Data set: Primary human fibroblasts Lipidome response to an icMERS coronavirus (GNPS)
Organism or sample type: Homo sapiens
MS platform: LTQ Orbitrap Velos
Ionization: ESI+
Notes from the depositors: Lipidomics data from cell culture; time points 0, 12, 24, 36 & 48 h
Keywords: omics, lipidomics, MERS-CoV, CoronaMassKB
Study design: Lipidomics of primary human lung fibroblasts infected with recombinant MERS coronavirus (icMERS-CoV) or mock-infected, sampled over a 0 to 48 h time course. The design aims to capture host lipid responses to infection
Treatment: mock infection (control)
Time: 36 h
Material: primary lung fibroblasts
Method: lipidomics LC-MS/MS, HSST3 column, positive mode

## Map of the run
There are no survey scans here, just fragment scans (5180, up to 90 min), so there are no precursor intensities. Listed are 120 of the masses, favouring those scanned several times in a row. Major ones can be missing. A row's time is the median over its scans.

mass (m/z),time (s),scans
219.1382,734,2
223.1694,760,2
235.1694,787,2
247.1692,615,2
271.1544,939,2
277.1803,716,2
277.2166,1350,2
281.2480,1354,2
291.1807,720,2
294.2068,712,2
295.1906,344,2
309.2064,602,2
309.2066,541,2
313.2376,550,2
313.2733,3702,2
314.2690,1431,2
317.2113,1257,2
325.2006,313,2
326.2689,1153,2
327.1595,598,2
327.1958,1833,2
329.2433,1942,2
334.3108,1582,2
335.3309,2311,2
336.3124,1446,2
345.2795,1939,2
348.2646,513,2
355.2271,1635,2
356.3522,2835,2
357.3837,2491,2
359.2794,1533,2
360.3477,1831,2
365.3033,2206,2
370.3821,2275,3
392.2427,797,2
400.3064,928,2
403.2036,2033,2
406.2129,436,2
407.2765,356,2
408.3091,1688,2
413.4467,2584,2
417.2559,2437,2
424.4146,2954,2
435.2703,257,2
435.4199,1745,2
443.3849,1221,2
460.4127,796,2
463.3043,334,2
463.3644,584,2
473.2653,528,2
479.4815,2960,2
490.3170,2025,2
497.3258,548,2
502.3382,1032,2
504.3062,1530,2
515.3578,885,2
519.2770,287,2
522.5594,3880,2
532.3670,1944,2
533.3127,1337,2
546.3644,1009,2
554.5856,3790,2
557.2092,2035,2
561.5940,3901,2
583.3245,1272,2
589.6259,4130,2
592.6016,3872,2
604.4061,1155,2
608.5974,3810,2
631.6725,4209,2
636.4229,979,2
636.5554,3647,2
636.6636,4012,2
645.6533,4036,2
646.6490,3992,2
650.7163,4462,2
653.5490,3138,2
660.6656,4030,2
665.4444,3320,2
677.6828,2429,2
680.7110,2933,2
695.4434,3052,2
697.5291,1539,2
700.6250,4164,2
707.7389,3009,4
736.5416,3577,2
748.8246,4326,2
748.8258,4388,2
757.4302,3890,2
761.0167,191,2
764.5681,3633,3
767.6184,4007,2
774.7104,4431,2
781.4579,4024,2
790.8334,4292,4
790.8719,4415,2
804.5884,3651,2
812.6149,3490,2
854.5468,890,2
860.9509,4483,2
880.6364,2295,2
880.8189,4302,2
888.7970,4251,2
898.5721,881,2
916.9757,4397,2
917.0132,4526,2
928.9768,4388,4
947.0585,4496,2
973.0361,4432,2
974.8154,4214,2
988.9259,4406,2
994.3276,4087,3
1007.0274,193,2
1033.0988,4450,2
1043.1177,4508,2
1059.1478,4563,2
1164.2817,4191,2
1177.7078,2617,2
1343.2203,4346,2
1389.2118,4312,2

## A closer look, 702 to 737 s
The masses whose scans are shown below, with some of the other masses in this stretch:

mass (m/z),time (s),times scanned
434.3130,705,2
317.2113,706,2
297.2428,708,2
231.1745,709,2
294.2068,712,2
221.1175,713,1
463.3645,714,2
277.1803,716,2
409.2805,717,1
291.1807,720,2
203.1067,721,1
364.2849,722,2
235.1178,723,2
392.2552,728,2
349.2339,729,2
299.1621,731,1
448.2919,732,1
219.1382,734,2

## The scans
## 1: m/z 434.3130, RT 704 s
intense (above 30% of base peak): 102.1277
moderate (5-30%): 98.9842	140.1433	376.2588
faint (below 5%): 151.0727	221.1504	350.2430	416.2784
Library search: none. No formula scored well. Fragments with one fitting formula: 140.1433 C9H18N+, 102.1277 C6H16N+.

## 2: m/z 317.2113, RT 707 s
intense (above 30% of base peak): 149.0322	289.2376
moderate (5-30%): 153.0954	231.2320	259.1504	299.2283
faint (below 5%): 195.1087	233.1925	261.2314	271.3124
Composition C20H29O3+; not identified further. This scan alone may not settle the call. Much of the strong signal is not assigned to this ion.

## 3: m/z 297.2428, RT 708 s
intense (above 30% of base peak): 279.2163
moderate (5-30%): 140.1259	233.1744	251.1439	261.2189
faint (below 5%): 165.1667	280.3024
Composition C18H33O3+; not identified further. This scan alone may not settle the call. Much of the strong signal is not assigned to this ion.

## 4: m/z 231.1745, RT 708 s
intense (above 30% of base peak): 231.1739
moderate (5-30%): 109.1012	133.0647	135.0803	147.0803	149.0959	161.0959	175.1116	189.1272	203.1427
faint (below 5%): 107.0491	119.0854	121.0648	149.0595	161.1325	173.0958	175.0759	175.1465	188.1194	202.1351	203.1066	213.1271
Composition C16H23O+; not identified further.
Fragment ions:
107.0491: C7H7O+
109.1012: C8H13+
121.0648: C8H9O+
133.0647: C9H9O+ (loss of C7H14)
135.0803: C9H11O+ (loss of C7H12)
147.0803: C10H11O+ (loss of C6H12)
149.0959: C10H13O+ (loss of C6H10)
161.0959: C11H13O+ (loss of C5H10)
161.1325: C12H17+ (loss of C4H6O)
173.0958: C12H13O+ (loss of C4H10)
175.1116: C12H15O+ (loss of C4H8)
189.1272: C13H17O+ (loss of C3H6)
203.1427: C14H19O+ (loss of C2H4)
231.1739: C16H23O+ (precursor)

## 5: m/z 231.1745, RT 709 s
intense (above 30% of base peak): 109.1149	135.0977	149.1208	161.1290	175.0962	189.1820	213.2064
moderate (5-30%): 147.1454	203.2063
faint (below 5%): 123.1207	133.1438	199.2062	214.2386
Composition C16H23O+; not identified further. This scan alone may not settle the call. Much of the strong signal is not assigned to this ion.

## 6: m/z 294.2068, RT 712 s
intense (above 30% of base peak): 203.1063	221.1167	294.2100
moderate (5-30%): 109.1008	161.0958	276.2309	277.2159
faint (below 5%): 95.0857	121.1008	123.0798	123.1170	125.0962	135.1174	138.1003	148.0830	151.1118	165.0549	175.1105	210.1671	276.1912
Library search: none. Candidate ion formulas, none certain: C17H28NO3+ 0.41. Fragments with one fitting formula: 109.1008 C8H13+.

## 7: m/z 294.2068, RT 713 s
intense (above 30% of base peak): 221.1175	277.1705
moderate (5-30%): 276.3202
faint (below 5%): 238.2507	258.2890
Ion formula probably C17H28NO3+. Much of the strong signal is not assigned to this ion.

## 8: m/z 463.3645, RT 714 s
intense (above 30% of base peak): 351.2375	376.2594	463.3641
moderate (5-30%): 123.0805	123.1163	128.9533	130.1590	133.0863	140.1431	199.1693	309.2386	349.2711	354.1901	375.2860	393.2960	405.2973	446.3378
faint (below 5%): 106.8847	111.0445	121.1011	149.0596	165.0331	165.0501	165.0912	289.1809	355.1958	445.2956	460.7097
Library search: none. Candidate ion formulas, none certain: C26H47N4O3+ 0.87. Top candidate: [M+H]+ of C26H46N4O3. Under C26H47N4O3+: peaks explained: 446.3378 C26H44N3O3+, 376.2594 C21H34N3O3+, 351.2375 C18H31N4O3+, 199.1693 C12H23O2+, 149.0596 C9H9O2+, 140.1431 C9H18N+, 130.1590 C8H20N+, 123.1163 C9H15+, 123.0805 C8H11O+.

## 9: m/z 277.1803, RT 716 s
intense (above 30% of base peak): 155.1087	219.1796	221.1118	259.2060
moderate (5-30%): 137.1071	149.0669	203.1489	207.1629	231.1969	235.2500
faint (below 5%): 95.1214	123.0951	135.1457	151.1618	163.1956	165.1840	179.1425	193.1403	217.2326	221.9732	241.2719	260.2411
Composition C17H25O3+; not identified further. This scan alone may not settle the call. Much of the strong signal is not assigned to this ion.

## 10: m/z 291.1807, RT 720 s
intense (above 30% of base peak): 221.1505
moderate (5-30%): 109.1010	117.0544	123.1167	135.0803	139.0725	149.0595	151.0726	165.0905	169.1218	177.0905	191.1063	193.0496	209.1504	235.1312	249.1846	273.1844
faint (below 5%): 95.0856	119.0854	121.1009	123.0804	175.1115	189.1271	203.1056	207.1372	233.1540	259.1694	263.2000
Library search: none. Candidate ion formulas, none certain: C15H23N4O2+ 0.12. Fragments with one fitting formula: 123.1167 C9H15+, 117.0544 C5H9O3+, 109.1010 C8H13+.

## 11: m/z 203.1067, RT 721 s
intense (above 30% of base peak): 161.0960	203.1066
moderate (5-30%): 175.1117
Composition C13H15O2+; not identified further.
Fragment ions:
161.0960: C11H13O+ (loss of C2H2O)
175.1117: C12H15O+ (loss of CO)
203.1066: C13H15O2+ (precursor)

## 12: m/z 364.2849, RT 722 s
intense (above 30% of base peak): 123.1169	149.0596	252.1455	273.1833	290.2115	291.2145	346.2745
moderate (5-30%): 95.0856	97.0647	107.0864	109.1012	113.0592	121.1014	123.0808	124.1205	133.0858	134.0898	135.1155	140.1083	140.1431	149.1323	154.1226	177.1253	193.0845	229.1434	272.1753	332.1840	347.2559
Composition C22H38NO3+; not identified further. This scan alone may not settle the call.
Fragment ions:
95.0856: C7H11+
97.0647: C6H9O+
107.0864: C8H11+
109.1012: C8H13+
113.0592: C6H9O2+
121.1014: C9H13+
123.0808: C8H11O+
123.1169: C9H15+
135.1155: C10H15+
140.1431: C9H18N+
149.0596: C9H9O2+
149.1323: C11H17+
154.1226: C9H16NO+
193.0845: C11H13O3+
290.2115: C18H28NO2+ (loss of C4H10O)
346.2745: C22H36NO2+ (loss of H2O)
347.2559: C22H35O3+ (loss of NH3)

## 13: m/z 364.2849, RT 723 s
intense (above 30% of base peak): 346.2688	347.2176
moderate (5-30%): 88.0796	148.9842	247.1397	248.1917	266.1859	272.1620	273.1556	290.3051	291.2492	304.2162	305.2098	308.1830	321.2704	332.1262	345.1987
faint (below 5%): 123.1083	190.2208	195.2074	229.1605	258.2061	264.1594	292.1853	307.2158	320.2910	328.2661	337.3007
Composition C22H38NO3+; not identified further. Much of the strong signal is not assigned to this ion.

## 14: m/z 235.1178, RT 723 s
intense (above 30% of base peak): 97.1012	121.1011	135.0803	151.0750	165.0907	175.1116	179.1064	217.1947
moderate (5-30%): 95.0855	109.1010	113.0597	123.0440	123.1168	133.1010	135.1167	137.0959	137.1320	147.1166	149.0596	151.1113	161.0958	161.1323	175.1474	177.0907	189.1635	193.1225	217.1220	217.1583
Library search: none. No formula scored well. Fragments with one fitting formula: 97.1012 C7H13+, 95.0855 C7H11+.

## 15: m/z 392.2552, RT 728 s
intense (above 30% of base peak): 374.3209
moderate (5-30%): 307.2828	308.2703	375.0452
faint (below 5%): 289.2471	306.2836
Composition C21H34N3O4+; not identified further. This scan alone may not settle the call. Much of the strong signal is not assigned to this ion.

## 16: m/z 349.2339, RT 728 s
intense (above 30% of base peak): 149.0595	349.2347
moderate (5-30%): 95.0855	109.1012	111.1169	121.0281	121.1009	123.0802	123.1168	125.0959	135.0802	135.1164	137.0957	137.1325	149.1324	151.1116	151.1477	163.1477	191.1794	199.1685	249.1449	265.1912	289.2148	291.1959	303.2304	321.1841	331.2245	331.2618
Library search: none. Candidate ion formulas, none certain: C19H34NaO4+ 0.11. Mass differences fit H2O to 331.2245. Fragments with one fitting formula: 163.1477 C12H19+, 151.1477 C11H19+, 149.1324 C11H17+, 137.1325 C10H17+, 135.1164 C10H15+, 123.1168 C9H15+, 121.1009 C9H13+, 111.1169 C8H15+, 109.1012 C8H13+, 95.0855 C7H11+.

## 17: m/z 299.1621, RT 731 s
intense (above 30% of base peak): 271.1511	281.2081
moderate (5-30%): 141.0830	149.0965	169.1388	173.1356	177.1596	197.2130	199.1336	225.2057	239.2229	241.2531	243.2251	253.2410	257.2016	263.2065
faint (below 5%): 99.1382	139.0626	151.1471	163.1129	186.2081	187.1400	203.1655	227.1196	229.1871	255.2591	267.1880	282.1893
Ion formula probably C17H24NaO3+. Another ion of the same compound would help confirm this.

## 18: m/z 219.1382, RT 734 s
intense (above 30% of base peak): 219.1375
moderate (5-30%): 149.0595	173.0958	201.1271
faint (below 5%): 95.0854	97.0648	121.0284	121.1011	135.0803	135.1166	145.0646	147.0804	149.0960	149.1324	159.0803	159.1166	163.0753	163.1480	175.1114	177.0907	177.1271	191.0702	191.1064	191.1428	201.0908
Composition C14H19O2+; not identified further.
Fragment ions:
95.0854: C7H11+
97.0648: C6H9O+
121.0284: C7H5O2+ (loss of C7H14)
121.1011: C9H13+ (loss of C5H6O2)
135.0803: C9H11O+ (loss of C5H8O)
135.1166: C10H15+ (loss of C4H4O2)
145.0646: C10H9O+ (loss of C4H10O)
147.0804: C10H11O+ (loss of C4H8O)
149.0595: C9H9O2+ (loss of C5H10)
149.0960: C10H13O+ (loss of C4H6O)
149.1324: C11H17+ (loss of C3H2O2)
159.0803: C11H11O+ (loss of C3H8O)
159.1166: C12H15+ (loss of C2H4O2)
163.0753: C10H11O2+ (loss of C4H8)
163.1480: C12H19+ (loss of C2O2)
173.0958: C12H13O+ (loss of C2H6O)
177.0907: C11H13O2+ (loss of C3H6)
177.1271: C12H17O+ (loss of C2H2O)
191.1064: C12H15O2+ (loss of C2H4)
191.1428: C13H19O+ (loss of CO)
201.1271: C14H17O+ (loss of H2O)
219.1375: C14H19O2+ (precursor)

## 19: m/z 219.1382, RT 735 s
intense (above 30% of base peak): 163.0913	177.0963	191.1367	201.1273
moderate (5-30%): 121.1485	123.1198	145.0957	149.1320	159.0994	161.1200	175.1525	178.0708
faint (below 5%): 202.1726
Ion formula probably C14H19O2+.

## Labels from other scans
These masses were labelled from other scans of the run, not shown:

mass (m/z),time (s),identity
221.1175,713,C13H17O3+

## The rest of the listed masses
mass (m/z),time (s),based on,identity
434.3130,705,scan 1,not assigned
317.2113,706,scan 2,probably C20H29O3+ (the spectrum may be mixed)
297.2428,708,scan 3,probably C18H33O3+ (the spectrum may be mixed)
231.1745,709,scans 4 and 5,C16H23O+
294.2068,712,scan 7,tentatively C17H28NO3+ (the spectrum may be mixed)
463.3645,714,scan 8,not assigned
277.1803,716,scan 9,probably C17H25O3+ (the spectrum may be mixed)
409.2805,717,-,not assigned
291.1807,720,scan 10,not assigned
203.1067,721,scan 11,C13H15O2+
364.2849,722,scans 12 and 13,probably C22H38NO3+
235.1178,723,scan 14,not assigned
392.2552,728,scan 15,probably C21H34N3O4+ (the spectrum may be mixed)
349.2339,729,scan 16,not assigned
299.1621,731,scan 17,tentatively C17H24NaO3+
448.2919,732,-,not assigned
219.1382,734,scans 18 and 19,C14H19O2+